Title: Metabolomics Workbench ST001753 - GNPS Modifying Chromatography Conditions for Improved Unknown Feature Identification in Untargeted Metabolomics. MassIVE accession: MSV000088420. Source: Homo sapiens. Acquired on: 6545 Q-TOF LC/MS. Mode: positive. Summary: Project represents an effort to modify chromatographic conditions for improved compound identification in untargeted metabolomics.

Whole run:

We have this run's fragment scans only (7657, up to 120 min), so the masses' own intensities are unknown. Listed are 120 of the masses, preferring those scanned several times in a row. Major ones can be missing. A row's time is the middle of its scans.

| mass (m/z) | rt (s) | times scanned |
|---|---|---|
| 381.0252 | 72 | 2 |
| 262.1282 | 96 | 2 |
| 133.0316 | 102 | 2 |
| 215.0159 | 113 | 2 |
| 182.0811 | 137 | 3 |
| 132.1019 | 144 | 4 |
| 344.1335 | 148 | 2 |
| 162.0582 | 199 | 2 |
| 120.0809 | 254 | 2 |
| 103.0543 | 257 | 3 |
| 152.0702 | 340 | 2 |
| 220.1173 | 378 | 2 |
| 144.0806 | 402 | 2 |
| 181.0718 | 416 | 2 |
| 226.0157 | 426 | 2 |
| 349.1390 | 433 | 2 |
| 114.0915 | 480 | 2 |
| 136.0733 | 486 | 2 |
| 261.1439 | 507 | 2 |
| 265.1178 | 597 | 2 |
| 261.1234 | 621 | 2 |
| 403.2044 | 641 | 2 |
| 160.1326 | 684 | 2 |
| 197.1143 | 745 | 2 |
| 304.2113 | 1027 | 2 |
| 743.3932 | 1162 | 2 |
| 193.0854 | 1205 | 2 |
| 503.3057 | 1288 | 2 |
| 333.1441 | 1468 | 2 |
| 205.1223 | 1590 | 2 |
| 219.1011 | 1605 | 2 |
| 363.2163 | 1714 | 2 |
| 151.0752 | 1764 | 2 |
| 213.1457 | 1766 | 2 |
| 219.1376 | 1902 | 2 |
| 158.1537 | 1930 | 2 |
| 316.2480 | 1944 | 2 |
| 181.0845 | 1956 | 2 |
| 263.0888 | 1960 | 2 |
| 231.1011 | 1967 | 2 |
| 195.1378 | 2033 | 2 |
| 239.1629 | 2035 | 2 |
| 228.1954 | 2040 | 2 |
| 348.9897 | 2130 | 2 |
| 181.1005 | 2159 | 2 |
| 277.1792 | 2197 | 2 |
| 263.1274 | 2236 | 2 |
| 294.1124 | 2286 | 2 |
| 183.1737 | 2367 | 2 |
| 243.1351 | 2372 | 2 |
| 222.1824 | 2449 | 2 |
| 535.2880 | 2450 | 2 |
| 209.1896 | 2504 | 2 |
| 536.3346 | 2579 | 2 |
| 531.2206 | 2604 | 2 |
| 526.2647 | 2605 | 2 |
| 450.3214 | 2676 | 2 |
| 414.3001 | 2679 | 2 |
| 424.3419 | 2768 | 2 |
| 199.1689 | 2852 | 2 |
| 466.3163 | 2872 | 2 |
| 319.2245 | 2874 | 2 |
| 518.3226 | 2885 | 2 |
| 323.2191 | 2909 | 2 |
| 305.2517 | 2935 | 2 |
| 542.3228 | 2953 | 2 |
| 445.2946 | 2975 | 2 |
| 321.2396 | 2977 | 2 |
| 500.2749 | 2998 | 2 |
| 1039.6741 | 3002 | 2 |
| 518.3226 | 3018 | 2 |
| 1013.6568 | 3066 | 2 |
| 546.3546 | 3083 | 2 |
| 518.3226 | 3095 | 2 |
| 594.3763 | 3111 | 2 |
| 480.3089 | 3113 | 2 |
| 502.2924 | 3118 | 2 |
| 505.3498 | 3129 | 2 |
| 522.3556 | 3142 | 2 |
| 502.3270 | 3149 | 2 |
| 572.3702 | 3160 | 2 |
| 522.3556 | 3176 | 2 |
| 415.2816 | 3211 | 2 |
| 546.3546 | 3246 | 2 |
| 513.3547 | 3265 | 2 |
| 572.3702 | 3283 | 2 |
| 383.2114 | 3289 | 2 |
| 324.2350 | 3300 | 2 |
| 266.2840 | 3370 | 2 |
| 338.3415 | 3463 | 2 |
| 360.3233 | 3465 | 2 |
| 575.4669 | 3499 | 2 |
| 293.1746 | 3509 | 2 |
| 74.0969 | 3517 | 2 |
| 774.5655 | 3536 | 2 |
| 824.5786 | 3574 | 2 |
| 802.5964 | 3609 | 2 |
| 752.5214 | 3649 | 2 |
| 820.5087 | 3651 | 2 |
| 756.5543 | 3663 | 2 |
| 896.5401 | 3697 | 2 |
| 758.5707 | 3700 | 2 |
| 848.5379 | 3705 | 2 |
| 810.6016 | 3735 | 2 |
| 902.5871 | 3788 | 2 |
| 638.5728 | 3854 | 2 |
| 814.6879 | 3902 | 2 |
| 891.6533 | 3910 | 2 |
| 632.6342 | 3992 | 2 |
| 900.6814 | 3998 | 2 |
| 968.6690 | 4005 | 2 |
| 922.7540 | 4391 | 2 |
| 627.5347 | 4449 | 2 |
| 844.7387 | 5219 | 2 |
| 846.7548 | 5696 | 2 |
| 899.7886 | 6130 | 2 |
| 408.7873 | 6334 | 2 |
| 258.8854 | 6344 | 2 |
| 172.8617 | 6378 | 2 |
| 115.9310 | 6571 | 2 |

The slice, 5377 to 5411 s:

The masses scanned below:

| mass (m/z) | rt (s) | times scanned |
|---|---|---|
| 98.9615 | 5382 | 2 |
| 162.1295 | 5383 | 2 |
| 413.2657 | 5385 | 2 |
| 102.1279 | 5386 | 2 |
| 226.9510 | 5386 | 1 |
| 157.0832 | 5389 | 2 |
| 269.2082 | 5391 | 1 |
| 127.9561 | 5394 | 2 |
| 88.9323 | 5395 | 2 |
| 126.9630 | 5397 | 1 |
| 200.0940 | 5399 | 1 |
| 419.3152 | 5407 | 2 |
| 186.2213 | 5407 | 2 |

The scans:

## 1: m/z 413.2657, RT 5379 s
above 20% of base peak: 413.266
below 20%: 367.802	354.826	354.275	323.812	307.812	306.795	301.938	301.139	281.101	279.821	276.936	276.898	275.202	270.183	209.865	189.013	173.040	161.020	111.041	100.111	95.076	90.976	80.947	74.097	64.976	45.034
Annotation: Low-mass fragments fit 74.097 C4H12N+, 45.034 C2H5O+.

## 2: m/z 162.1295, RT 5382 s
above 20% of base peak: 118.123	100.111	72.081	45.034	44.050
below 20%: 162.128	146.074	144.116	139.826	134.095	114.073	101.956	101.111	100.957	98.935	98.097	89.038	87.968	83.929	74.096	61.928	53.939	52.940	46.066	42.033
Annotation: Low-mass fragments fit 100.111 C6H14N+, 74.096 C4H12N+, 72.081 C4H10N+, 44.050 C2H6N+.

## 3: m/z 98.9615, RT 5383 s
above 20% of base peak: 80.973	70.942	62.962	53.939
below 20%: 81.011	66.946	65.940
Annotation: Reads as inorganic or metal-containing ion. Confidence 0.80.

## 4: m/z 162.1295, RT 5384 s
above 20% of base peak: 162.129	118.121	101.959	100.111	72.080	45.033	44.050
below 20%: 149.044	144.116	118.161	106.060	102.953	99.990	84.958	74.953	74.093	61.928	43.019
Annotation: Low-mass fragments fit 100.111 C6H14N+, 72.080 C4H10N+, 44.050 C2H6N+.

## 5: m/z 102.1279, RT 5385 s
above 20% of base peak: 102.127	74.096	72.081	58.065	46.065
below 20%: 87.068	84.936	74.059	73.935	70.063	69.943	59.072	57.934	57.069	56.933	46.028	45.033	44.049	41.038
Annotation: [M+H]+ of C6H15N; a weak lead is Triethylamine, CCN(CC)CC or something close to it. Confidence 0.50. Class: Organonitrogen compounds.
Assigned peaks: 102.127 = precursor | 74.096 = C4H12N+ (loss of C2H4) | 72.081 = C4H10N+ (loss of C2H6) | 58.065 = C3H8N+ (loss of C3H8) | 57.069 = C4H9+ (loss of C2H7N) | 46.065 = C2H8N+ (loss of C4H8) | 44.049 = C2H6N+ (loss of C4H10) | 41.038 = C3H5+
Chance of each structure for C6H15N [M+H]+: Triethylamine, CCN(CC)CC, p=0.47 | other, p=0.53

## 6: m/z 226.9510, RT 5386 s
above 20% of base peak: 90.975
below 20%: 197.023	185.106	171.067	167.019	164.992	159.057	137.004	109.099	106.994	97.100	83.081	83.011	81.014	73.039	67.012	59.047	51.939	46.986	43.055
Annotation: Unassigned.

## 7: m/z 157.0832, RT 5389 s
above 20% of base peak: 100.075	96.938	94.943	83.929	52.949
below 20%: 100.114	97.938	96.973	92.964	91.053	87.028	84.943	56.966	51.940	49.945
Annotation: Reads as inorganic or metal-containing ion. Confidence 0.80.

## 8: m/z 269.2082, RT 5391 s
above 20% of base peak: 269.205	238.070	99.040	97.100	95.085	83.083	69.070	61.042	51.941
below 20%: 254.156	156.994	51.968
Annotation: Low-mass fragments fit 69.070 C5H9+.

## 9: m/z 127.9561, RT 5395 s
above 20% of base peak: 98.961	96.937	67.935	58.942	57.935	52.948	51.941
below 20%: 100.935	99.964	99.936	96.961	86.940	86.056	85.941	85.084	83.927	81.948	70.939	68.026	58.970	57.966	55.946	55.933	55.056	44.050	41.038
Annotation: Reads as inorganic or metal-containing ion. Confidence 0.80.

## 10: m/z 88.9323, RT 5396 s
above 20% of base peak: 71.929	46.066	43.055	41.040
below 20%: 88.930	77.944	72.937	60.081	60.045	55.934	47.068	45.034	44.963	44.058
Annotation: Reads as iron adduct ion (FeHO2+). Confidence 0.97.

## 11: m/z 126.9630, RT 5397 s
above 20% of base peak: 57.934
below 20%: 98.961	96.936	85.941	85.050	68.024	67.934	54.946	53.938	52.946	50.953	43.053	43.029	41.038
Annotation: Reads as inorganic or metal-containing ion. Confidence 0.80.

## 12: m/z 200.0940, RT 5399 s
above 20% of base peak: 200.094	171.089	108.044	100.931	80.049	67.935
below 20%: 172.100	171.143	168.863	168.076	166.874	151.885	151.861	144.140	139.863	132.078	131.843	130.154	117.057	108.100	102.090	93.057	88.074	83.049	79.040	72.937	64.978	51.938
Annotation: Mass differences fit CO to 172.100. Low-mass fragments fit 80.049 C5H6N+.

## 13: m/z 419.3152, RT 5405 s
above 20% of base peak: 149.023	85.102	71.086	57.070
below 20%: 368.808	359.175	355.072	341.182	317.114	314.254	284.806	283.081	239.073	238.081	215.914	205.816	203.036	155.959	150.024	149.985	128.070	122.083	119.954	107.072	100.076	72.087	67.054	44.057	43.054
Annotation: Best ion formula, uncertain: C26H43O4+. This spectrum alone may not be enough to confirm it. Confidence 0.73.
Assigned peaks: 149.023 = C8H5O3+ | 71.086 = C5H11+ | 67.054 = C5H7+ | 57.070 = C4H9+ | 43.054 = C3H7+

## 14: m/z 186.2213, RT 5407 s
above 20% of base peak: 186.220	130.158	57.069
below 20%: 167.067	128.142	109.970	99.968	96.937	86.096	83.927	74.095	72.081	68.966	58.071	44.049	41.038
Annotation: Tentative formulas, best first: C12H28N+ 0.94. The first would be C12H27N as [M+H]+. Assuming C12H28N+: peaks explained: 130.158 C8H20N+, 74.095 C4H12N+, 57.069 C4H9+, 41.038 C3H5+. Mass differences fit C4H8 to 130.158.

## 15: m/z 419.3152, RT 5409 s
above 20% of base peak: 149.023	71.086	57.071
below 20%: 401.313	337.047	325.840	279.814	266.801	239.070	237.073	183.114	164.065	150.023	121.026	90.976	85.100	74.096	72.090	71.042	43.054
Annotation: Best ion formula, uncertain: C26H43O4+. This spectrum alone may not be enough to confirm it. Confidence 0.73.
Assigned peaks: 149.023 = C8H5O3+ | 85.100 = C6H13+ | 57.071 = C4H9+

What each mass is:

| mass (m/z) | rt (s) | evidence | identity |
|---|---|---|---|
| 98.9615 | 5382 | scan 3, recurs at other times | probably an inorganic or metal-containing ion (perhaps background, or a peak's tail) |
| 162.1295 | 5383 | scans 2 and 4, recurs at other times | unassigned (perhaps background, or a peak's tail) |
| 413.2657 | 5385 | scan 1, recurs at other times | unassigned (perhaps background, or a peak's tail) |
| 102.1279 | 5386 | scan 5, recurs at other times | tentatively Triethylamine or an isomer, C6H15N [M+H]+, usually a lab contaminant (perhaps background, or a peak's tail) |
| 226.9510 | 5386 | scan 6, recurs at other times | unassigned (perhaps background, or a peak's tail) |
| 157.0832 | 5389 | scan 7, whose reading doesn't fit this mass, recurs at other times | unassigned (perhaps background, or a peak's tail) |
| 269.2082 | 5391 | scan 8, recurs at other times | unassigned (perhaps background, or a peak's tail) |
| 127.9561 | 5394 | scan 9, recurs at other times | probably an inorganic or metal-containing ion (perhaps background, or a peak's tail) |
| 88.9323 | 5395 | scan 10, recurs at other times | probably an iron adduct ion (perhaps background, or a peak's tail) |
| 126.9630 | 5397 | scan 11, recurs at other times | probably an inorganic or metal-containing ion (perhaps background, or a peak's tail) |
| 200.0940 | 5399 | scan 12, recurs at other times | unassigned (perhaps background, or a peak's tail) |
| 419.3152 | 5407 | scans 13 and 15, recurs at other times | tentatively C26H43O4+ (perhaps background, or a peak's tail) |
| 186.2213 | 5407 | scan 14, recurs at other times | unassigned (perhaps background, or a peak's tail) |